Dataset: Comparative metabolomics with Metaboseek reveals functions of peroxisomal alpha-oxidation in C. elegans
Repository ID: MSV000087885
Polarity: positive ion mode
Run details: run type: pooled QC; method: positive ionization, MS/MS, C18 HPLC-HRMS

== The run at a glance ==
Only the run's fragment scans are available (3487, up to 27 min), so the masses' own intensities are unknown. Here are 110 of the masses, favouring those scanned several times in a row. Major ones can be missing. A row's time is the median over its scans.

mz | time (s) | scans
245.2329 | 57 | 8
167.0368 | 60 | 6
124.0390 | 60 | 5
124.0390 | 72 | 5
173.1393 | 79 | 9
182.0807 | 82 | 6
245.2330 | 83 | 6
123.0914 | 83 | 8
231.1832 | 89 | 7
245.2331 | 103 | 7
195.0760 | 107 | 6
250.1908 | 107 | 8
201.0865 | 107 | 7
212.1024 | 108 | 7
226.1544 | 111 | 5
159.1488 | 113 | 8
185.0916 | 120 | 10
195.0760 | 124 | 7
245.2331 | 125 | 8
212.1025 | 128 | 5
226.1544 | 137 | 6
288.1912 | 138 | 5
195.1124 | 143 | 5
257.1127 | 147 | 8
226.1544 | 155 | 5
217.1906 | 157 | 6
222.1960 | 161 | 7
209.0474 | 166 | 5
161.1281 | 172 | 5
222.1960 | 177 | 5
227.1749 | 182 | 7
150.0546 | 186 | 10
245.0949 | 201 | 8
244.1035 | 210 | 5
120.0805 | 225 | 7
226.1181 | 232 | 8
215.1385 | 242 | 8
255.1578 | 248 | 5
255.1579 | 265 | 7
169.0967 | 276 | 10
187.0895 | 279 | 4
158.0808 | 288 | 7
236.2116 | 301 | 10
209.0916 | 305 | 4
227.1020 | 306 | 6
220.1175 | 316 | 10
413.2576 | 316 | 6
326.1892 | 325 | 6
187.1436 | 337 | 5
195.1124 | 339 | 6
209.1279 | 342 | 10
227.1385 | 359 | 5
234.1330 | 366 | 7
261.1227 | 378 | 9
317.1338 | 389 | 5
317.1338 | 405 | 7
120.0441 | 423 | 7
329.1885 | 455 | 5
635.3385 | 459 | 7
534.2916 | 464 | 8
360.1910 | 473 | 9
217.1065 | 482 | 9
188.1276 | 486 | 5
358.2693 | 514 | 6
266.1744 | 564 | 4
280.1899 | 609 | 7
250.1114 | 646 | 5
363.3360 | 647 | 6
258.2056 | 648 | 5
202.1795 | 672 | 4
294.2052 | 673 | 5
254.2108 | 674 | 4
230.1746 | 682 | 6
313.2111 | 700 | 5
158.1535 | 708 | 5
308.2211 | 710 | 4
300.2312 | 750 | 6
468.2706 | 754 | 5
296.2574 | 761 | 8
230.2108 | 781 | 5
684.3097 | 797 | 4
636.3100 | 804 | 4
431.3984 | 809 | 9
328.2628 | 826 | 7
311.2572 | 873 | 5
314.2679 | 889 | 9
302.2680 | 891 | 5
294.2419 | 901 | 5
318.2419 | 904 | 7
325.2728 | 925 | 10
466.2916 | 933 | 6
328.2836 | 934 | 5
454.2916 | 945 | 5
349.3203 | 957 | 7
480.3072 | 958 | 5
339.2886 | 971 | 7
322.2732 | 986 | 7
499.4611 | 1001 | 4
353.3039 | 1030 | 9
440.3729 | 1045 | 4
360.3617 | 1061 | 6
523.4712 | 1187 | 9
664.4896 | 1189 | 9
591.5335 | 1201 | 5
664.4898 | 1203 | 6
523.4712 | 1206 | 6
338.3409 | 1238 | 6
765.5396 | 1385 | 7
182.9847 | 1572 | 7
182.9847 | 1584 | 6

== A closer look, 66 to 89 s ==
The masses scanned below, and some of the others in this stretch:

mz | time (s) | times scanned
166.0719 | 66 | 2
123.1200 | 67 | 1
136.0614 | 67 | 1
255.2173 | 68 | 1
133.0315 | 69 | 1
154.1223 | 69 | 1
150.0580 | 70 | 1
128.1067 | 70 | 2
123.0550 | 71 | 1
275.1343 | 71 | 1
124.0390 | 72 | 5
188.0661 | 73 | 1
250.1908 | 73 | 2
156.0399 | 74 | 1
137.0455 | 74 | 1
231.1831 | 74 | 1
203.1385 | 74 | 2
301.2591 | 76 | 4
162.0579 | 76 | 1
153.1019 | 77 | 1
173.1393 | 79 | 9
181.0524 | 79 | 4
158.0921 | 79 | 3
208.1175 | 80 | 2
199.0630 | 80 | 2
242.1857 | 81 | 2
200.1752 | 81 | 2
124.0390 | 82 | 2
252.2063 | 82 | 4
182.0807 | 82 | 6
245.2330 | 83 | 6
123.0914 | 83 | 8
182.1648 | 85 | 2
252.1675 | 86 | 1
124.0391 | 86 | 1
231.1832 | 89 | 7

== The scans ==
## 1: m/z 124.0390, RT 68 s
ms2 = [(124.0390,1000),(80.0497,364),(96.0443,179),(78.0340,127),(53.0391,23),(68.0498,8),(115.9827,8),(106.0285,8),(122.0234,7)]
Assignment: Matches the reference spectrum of nicotinic acid. Formula C6H5NO2, ion [M+H]+, structure n1cccc(C(=O)O)c1. The spectrum does not separate it from Isonicotinic acid (O=C(O)c1ccncc1). Compound class: Pyridines and derivatives.
Peak formulas, by exact mass: 53.0391 C4H5+ (loss of C2HNO2); 68.0498 C4H6N+ (loss of C2O2); 78.0340 C5H4N+ (loss of CH2O2); 80.0497 C5H6N+ (loss of CO2); 96.0443 C5H6NO+ (loss of CO); 124.0390 C6H6NO2+ (precursor)

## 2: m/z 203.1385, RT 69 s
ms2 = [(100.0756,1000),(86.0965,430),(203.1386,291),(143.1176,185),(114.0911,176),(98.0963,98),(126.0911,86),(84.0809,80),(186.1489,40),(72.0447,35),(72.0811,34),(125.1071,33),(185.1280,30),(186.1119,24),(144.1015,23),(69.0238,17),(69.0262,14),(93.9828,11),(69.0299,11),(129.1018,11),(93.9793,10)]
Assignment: Composition C9H19N2O3+; not identified further. Estimated probability 0.99.
Peak formulas, by exact mass: 84.0809 C5H10N+ (loss of C4H9NO3); 86.0965 C5H12N+ (loss of C4H7NO3); 98.0963 C6H12N+ (loss of C3H7NO3); 100.0756 C5H10NO+ (loss of C4H9NO2); 114.0911 C6H12NO+ (loss of C3H7NO2); 126.0911 C7H12NO+ (loss of C2H7NO2); 143.1176 C7H15N2O+ (loss of C2H4O2); 203.1386 C9H19N2O3+ (precursor)

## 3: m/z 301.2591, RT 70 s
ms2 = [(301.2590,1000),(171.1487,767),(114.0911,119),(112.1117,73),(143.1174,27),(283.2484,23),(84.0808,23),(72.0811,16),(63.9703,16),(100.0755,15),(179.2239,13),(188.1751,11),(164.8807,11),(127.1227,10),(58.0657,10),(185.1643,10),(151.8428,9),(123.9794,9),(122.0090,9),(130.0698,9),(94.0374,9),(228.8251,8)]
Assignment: Likely formula C15H32N4O2 ([M+H]+, ion C15H33N4O2+). Estimated probability 0.99. Class: Carboxylic acids and derivatives.
Peak formulas, by exact mass: 112.1117 C7H14N+ (loss of C8H19N3O2); 114.0911 C6H12NO+ (loss of C9H21N3O); 171.1487 C9H19N2O+ (loss of C6H14N2O); 301.2590 C15H33N4O2+ (precursor)
Candidates for C15H32N4O2 [M+H]+, with the chance of each: CC(=O)NCCCCNCCCNCCCCNC(C)=O (in silico) (0.18); CC(=O)NCCCCNCCCCNCCCNC(C)=O (in silico) (0.05); none of these (0.77)

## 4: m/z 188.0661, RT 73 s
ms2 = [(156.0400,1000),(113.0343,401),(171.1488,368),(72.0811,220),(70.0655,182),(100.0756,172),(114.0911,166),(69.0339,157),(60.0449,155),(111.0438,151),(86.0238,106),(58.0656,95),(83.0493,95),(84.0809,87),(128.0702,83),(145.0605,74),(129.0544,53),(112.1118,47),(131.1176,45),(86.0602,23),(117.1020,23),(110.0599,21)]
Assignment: Tentative composition C6H10N3O4+. The call may need more than this one scan. Estimated probability 0.84.
Peak formulas, by exact mass: 58.0656 C3H8N+ (loss of C3H2N2O4); 60.0449 C2H6NO+ (loss of C4H4N2O3); 69.0339 C4H5O+ (loss of C2H5N3O3); 70.0655 C4H8N+ (loss of C2H2N2O4); 72.0811 C4H10N+ (loss of C2N2O4); 83.0493 C5H7O+ (loss of CH3N3O3); 84.0809 C5H10N+ (loss of CN2O4); 86.0238 C3H4NO2+ (loss of C3H6N2O2); 100.0756 C5H10NO+ (loss of CN2O3); 113.0343 C4H5N2O2+ (loss of C2H5NO2); 145.0605 C5H9N2O3+ (loss of HNCO); 156.0400 C5H6N3O3+ (loss of CH4O)
Candidates for C6H9N3O4 [M+H]+, with the chance of each: COCCn1c(=O)[nH]c(=O)[nH]c1=O (in silico) (0.12); none of these (0.88)

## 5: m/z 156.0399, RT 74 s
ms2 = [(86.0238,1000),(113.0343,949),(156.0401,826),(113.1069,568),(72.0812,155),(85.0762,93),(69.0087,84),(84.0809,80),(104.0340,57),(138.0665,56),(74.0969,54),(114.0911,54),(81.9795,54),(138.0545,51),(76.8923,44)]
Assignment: Likely formula C5H5N3O3 ([M+H]+, ion C5H6N3O3+). Estimated probability 0.92.
Peak formulas, by exact mass: 69.0087 C2HN2O+ (loss of C3H5NO2); 86.0238 C3H4NO2+ (loss of C2H2N2O); 113.0343 C4H5N2O2+ (loss of HNCO); 156.0401 C5H6N3O3+ (precursor)

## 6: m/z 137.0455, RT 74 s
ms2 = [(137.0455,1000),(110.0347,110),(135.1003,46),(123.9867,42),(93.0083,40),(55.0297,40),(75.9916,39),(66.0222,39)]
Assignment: [M+H]+ of C5H4N4O; best candidate, uncertain: Allopurinol, Oc1ncnc2n[nH]cc12. Estimated probability 0.61.
Peak formulas, by exact mass: 55.0297 C2H3N2+ (loss of C3H2N2O); 93.0083 C4HN2O+ (loss of CH4N2); 110.0347 C4H4N3O+ (loss of HCN); 137.0455 C5H5N4O+ (precursor)
Candidates for C5H4N4O [M+H]+, with the chance of each: Allopurinol, Oc1ncnc2n[nH]cc12 (0.61); 3H-pyrazolo[4,3-d]pyrimidin-7-ol, Oc1ncnc2c1N=NC2 (0.08); 6,9-dihydropurin-8-one, O=C1N=C2CN=CN=C2N1 (0.04); none of these (0.27)

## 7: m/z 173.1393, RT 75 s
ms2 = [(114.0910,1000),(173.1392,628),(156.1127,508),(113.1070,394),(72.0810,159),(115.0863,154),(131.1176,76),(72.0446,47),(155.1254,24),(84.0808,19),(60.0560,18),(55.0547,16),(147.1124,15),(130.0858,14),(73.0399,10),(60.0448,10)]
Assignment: [M+H]+ of C7H16N4O, probably Acetylagmatine, CC(=O)NCCCCNC(=N)N. Estimated probability 0.81. Class: Carboxylic acids and derivatives.
Peak formulas, by exact mass: 72.0446 C3H6NO+ (loss of C4H11N3); 72.0810 C4H10N+ (loss of C3H7N3O); 113.1070 C6H13N2+ (loss of CH4N2O); 114.0910 C6H12NO+ (piece *CCCCNC(C)=O); 115.0863 C5H11N2O+ (loss of C2H6N2); 131.1176 C6H15N2O+ (loss of CH2N2); 156.1127 C7H14N3O+ (loss of NH3); 173.1392 C7H17N4O+ (precursor)
Candidates for C7H16N4O [M+H]+, with the chance of each: Acetylagmatine, CC(=O)NCCCCNC(=N)N (0.81); none of these (0.19)

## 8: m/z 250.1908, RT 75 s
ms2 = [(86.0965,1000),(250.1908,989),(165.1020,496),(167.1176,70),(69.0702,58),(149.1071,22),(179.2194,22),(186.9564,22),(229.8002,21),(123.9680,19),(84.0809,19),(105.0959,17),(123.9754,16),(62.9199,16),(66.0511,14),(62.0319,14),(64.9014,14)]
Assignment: Likely formula C14H23N3O ([M+H]+, ion C14H24N3O+). Estimated probability 0.83.
Peak formulas, by exact mass: 69.0702 C5H9+ (loss of C9H15N3O); 86.0965 C5H12N+ (loss of C9H12N2O); 165.1020 C9H13N2O+ (loss of C5H11N); 167.1176 C9H15N2O+ (loss of C5H9N); 250.1908 C14H24N3O+ (precursor)

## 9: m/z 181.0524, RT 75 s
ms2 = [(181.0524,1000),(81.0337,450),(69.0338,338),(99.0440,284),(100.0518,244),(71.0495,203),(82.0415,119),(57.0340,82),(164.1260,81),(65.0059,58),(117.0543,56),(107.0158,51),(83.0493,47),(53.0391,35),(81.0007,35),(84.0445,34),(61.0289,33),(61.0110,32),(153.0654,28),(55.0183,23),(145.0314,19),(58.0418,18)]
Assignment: Composition C6H13O4S+; not identified further. Estimated probability 0.94.
Peak formulas, by exact mass: 53.0391 C4H5+; 55.0183 C3H3O+; 57.0340 C3H5O+ (loss of C3H8O3S); 61.0110 C2H5S+ (loss of C4H8O4); 61.0289 C2H5O2+ (loss of C4H8O2S); 65.0059 CH5OS+ (loss of C5H8O3); 69.0338 C4H5O+; 71.0495 C4H7O+ (loss of C2H6O3S); 81.0007 CH5O2S+ (loss of C5H8O2); 81.0337 C5H5O+; 83.0493 C5H7O+; 99.0440 C5H7O2+; 107.0158 C3H7O2S+ (loss of C3H6O2); 117.0543 C5H9O3+ (loss of CH4OS); 145.0314 C6H9O2S+ (loss of 2 H2O); 181.0524 C6H13O4S+ (precursor)
Candidates for C6H14O5S [M+H-H2O]+, with the chance of each: C[S+]([O-])CC(O)C(O)C(O)CO (in silico) (0.17); none of these (0.83)

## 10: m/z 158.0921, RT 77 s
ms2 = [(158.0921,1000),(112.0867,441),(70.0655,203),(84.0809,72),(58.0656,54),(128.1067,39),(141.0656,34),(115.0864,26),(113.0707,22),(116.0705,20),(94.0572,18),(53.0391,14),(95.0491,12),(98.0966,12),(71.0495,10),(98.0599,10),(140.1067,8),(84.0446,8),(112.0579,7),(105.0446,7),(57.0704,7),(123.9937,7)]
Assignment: Likely formula C6H11N3O2 ([M+H]+, ion C6H12N3O2+). Estimated probability 0.94. Class: Carboxylic acids and derivatives.
Peak formulas, by exact mass: 58.0656 C3H8N+ (loss of C3H4N2O2); 70.0655 C4H8N+ (loss of C2H4N2O2); 84.0809 C5H10N+ (loss of CH2N2O2); 112.0867 C5H10N3+ (loss of CH2O2); 113.0707 C5H9N2O+ (loss of CH3NO); 115.0864 C5H11N2O+ (loss of HNCO); 116.0705 C5H10NO2+ (loss of CH2N2); 141.0656 C6H9N2O2+ (loss of NH3); 158.0921 C6H12N3O2+ (precursor)
Candidates for C6H11N3O2 [M+H]+, with the chance of each: 2-amino-5-(cyanoamino)pentanoic acid, N#CNCCCC(N)C(=O)O (0.30); NC1=NCCCC(C(=O)O)N1 (0.23); 2-amino-2-(propyliminomethylimino)acetic acid, CCCN=CN=C(N)C(=O)O (0.04); none of these (0.43)

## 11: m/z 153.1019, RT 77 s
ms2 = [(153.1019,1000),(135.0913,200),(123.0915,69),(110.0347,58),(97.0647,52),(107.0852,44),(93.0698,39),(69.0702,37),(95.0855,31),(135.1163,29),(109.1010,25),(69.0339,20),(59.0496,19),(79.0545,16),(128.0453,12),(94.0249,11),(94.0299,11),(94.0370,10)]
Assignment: Likely formula C8H12N2O ([M+H]+, ion C8H13N2O+). Estimated probability 0.79.
Peak formulas, by exact mass: 59.0496 C3H7O+ (loss of C5H6N2); 69.0339 C4H5O+ (loss of C4H8N2); 69.0702 C5H9+ (loss of C3H4N2O); 79.0545 C6H7+ (loss of C2H6N2O); 93.0698 C7H9+ (loss of CH4N2O); 95.0855 C7H11+ (loss of CH2N2O); 97.0647 C6H9O+ (loss of C2H4N2); 123.0915 C7H11N2+ (loss of CH2O); 135.0913 C8H11N2+ (loss of H2O); 153.1019 C8H13N2O+ (precursor)

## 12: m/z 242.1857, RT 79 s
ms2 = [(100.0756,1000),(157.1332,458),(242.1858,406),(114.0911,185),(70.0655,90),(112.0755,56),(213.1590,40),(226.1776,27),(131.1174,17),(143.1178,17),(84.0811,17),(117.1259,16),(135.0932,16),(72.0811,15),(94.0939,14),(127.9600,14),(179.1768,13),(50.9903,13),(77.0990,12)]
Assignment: Likely formula C12H23N3O2 ([M+H]+, ion C12H24N3O2+). Estimated probability 0.71. Class: Carboxylic acids and derivatives.
Peak formulas, by exact mass: 70.0655 C4H8N+ (loss of C8H16N2O2); 100.0756 C5H10NO+ (loss of C7H14N2O); 112.0755 C6H10NO+ (loss of C6H14N2O); 114.0911 C6H12NO+ (loss of C6H12N2O); 157.1332 C8H17N2O+ (loss of C4H7NO); 213.1590 C11H21N2O2+ (loss of CH3N); 242.1858 C12H24N3O2+ (precursor)

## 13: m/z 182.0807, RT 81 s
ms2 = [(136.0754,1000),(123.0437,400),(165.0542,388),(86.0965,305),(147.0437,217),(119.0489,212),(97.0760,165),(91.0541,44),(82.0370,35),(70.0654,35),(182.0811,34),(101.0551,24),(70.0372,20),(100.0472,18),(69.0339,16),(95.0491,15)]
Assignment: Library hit: Tyrosine; C9H11NO3; [M+H]+; NC(Cc1ccc(O)cc1)C(=O)O. (Organic acids and derivatives / Carboxylic acids and derivatives).
Peak formulas, by exact mass: 91.0541 C7H7+ (loss of C2H5NO3); 95.0491 C6H7O+ (loss of C3H5NO2); 119.0489 C8H7O+ (loss of CH5NO2); 123.0437 C7H7O2+ (loss of C2H5NO); 136.0754 C8H10NO+ (loss of CH2O2); 147.0437 C9H7O2+ (loss of H2O + NH3); 165.0542 C9H9O3+ (loss of NH3); 182.0811 C9H12NO3+ (precursor)

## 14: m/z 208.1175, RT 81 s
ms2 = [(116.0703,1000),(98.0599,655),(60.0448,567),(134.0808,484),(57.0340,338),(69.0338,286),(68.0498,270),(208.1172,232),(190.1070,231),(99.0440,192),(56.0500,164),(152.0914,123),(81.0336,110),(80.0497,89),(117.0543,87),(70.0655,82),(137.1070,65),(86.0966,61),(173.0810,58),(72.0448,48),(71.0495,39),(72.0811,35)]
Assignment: Likely formula C8H17NO5 ([M+H]+, ion C8H18NO5+). Estimated probability 0.99.
Peak formulas, by exact mass: 56.0500 C3H6N+ (loss of C5H12O5); 57.0340 C3H5O+ (loss of C5H13NO4); 60.0448 C2H6NO+ (loss of C6H12O4); 68.0498 C4H6N+; 69.0338 C4H5O+; 70.0655 C4H8N+ (loss of C4H10O5); 72.0448 C3H6NO+ (loss of C5H12O4); 80.0497 C5H6N+; 81.0336 C5H5O+; 86.0966 C5H12N+ (loss of C3H6O5); 98.0599 C5H8NO+; 99.0440 C5H7O2+; 116.0703 C5H10NO2+ (loss of C3H8O3); 117.0543 C5H9O3+ (loss of C3H9NO2); 134.0808 C5H12NO3+ (loss of C3H6O2); 152.0914 C5H14NO4+ (loss of C3H4O); 173.0810 C8H13O4+ (loss of H2O + NH3); 190.1070 C8H16NO4+ (loss of H2O); 208.1172 C8H18NO5+ (precursor)

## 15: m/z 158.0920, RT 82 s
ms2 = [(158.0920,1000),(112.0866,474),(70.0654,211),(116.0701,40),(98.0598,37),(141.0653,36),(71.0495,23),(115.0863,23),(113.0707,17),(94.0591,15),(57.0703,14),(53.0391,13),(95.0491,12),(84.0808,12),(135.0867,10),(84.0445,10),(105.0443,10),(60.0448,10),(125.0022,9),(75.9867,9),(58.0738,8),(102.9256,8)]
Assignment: Likely formula C6H11N3O2 ([M+H]+, ion C6H12N3O2+). Estimated probability 0.95. Class: Carboxylic acids and derivatives.
Peak formulas, by exact mass: 70.0654 C4H8N+ (loss of C2H4N2O2); 71.0495 C4H7O+ (loss of C2H5N3O); 98.0598 C5H8NO+ (loss of CH4N2O); 112.0866 C5H10N3+ (loss of CH2O2); 115.0863 C5H11N2O+ (loss of HNCO); 116.0701 C5H10NO2+ (loss of CH2N2); 141.0653 C6H9N2O2+ (loss of NH3); 158.0920 C6H12N3O2+ (precursor)
Candidates for C6H11N3O2 [M+H]+, with the chance of each: 2-amino-5-(cyanoamino)pentanoic acid, N#CNCCCC(N)C(=O)O (0.30); NC1=NCCCC(C(=O)O)N1 (0.23); 2-amino-2-(propyliminomethylimino)acetic acid, CCCN=CN=C(N)C(=O)O (0.04); none of these (0.43)

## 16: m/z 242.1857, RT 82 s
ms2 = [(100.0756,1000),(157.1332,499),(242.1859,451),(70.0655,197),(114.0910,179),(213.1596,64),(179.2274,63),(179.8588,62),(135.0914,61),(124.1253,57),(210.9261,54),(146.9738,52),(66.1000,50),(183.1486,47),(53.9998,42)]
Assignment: Composition C12H24N3O2+; not identified further. Estimated probability 0.92. Class: Carboxylic acids and derivatives.
Peak formulas, by exact mass: 70.0655 C4H8N+ (loss of C8H16N2O2); 100.0756 C5H10NO+ (loss of C7H14N2O); 114.0910 C6H12NO+ (loss of C6H12N2O); 157.1332 C8H17N2O+ (loss of C4H7NO); 183.1486 C10H19N2O+ (loss of C2H5NO); 213.1596 C11H21N2O2+ (loss of CH3N); 242.1859 C12H24N3O2+ (precursor)

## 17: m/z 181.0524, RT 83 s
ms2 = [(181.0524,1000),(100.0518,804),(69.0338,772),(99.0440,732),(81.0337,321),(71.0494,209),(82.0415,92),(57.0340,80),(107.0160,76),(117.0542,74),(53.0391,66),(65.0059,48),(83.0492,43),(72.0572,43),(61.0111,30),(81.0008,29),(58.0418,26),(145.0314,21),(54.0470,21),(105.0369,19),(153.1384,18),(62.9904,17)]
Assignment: Composition C6H13O4S+; not identified further. Estimated probability 0.94.
Peak formulas, by exact mass: 53.0391 C4H5+; 57.0340 C3H5O+ (loss of C3H8O3S); 65.0059 CH5OS+ (loss of C5H8O3); 69.0338 C4H5O+; 71.0494 C4H7O+ (loss of C2H6O3S); 81.0337 C5H5O+; 83.0492 C5H7O+; 99.0440 C5H7O2+; 107.0160 C3H7O2S+ (loss of C3H6O2); 117.0542 C5H9O3+ (loss of CH4OS); 181.0524 C6H13O4S+ (precursor)
Candidates for C6H14O5S [M+H-H2O]+, with the chance of each: C[S+]([O-])CC(O)C(O)C(O)CO (in silico) (0.17); none of these (0.83)

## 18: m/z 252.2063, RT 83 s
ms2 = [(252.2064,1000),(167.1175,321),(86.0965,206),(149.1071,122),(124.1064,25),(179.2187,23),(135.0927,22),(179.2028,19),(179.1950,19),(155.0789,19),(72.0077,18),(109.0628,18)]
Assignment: Likely formula C14H25N3O ([M+H]+, ion C14H26N3O+). Estimated probability 0.80.
Peak formulas, by exact mass: 86.0965 C5H12N+ (loss of C9H14N2O); 149.1071 C9H13N2+ (loss of C5H13NO); 167.1175 C9H15N2O+ (loss of C5H11N); 252.2064 C14H26N3O+ (precursor)

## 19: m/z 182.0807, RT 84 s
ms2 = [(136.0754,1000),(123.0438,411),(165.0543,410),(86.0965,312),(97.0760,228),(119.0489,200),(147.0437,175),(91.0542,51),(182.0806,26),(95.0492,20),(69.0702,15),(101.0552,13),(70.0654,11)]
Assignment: Level 2: Tyrosine | C9H11NO3 | [M+H]+ | c1(CC(N)C(=O)O)ccc(O)cc1. Class: Organic acids and derivatives > Carboxylic acids and derivatives.
Peak formulas, by exact mass: 91.0542 C7H7+ (loss of C2H5NO3); 95.0492 C6H7O+ (loss of C3H5NO2); 119.0489 C8H7O+ (loss of CH5NO2); 123.0438 C7H7O2+ (loss of C2H5NO); 136.0754 C8H10NO+ (loss of CH2O2); 147.0437 C9H7O2+ (loss of H2O + NH3); 165.0543 C9H9O3+ (loss of NH3); 182.0806 C9H12NO3+ (precursor)

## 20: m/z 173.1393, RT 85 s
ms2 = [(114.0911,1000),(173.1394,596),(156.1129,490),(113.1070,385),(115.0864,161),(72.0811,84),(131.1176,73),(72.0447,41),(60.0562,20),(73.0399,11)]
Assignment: Neutral formula C7H16N4O ([M+H]+); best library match Acetylagmatine, SMILES C(CCCNC(C)=O)N=C(N)N.
Peak formulas, by exact mass: 113.1070 C6H13N2+ (loss of CH4N2O); 114.0911 C6H12NO+ (piece *CCCCNC(C)=O); 115.0864 C5H11N2O+ (loss of C2H6N2); 131.1176 C6H15N2O+ (loss of CH2N2); 156.1129 C7H14N3O+ (loss of NH3); 173.1394 C7H17N4O+ (precursor)

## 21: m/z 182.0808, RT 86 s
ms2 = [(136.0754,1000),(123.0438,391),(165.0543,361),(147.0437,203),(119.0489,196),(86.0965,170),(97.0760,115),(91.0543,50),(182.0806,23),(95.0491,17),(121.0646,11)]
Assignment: Level 2: Tyrosine | C9H11NO3 | [M+H]+ | C(N)(Cc1ccc(O)cc1)C(=O)O. Class: Organic acids and derivatives / Carboxylic acids and derivatives.
Peak formulas, by exact mass: 91.0543 C7H7+ (loss of C2H5NO3); 95.0491 C6H7O+ (loss of C3H5NO2); 119.0489 C8H7O+ (loss of CH5NO2); 121.0646 C8H9O+ (loss of CH3NO2); 123.0438 C7H7O2+ (loss of C2H5NO); 136.0754 C8H10NO+ (loss of CH2O2); 147.0437 C9H7O2+ (loss of H2O + NH3); 165.0543 C9H9O3+ (loss of NH3); 182.0806 C9H12NO3+ (precursor)

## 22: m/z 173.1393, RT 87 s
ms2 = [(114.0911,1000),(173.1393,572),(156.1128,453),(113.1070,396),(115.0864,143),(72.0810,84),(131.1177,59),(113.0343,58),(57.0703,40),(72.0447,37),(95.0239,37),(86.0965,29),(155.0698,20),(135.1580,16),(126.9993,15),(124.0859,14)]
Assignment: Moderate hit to Acetylagmatine, CC(=O)NCCCCN=C(N)N; C7H16N4O as [M+H]+. The formula is firmer than the structure.
Peak formulas, by exact mass: 113.1070 C6H13N2+ (loss of CH4N2O); 114.0911 C6H12NO+ (loss of CH5N3); 115.0864 C5H11N2O+ (loss of C2H6N2); 131.1177 C6H15N2O+ (loss of CH2N2); 156.1128 C7H14N3O+ (loss of NH3); 173.1393 C7H17N4O+ (precursor)

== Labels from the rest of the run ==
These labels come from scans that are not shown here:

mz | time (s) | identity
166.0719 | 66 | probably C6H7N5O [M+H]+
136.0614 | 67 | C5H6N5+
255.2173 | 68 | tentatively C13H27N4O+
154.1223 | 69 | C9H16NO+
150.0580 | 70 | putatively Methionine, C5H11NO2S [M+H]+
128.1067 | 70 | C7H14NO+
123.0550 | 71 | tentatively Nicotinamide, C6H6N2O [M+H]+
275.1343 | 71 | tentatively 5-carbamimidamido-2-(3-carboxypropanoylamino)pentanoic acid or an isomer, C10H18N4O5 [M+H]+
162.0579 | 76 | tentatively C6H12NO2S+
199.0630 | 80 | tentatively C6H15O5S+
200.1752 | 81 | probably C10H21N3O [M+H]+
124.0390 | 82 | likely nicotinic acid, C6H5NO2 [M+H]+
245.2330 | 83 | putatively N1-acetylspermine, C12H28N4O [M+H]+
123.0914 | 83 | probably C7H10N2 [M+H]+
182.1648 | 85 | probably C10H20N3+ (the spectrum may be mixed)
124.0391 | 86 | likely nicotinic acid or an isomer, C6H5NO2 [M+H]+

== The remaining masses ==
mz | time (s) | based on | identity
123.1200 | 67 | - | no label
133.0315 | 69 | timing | probably [M+H-NH3]+ of the molecule that gives 150.0580 (putatively Methionine)
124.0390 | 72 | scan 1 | putatively nicotinic acid or an isomer, C6H5NO2 [M+H]+
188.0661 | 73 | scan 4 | tentatively C6H10N3O4+
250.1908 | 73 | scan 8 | probably C14H23N3O [M+H]+
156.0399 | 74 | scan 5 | probably C5H5N3O3 [M+H]+
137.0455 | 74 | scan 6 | tentatively Allopurinol, C5H4N4O [M+H]+
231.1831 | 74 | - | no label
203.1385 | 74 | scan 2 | C9H19N2O3+
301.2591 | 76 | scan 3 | probably C15H32N4O2 [M+H]+
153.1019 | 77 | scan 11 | probably C8H12N2O [M+H]+
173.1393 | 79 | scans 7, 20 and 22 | likely Acetylagmatine, C7H16N4O [M+H]+
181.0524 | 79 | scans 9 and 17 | C6H13O4S+
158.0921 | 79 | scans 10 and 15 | probably C6H11N3O2 [M+H]+
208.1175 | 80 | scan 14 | probably C8H17NO5 [M+H]+
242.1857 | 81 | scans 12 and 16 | probably C12H23N3O2 [M+H]+
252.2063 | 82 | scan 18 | probably C14H25N3O [M+H]+
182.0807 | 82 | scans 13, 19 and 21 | putatively Tyrosine, C9H11NO3 [M+H]+
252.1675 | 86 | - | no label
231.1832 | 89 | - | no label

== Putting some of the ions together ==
- At 70 s, 2 masses probably come from one molecule, putatively Methionine (C5H11NO2S): 150.0580 [M+H]+ and 133.0315 [M+H-NH3]+.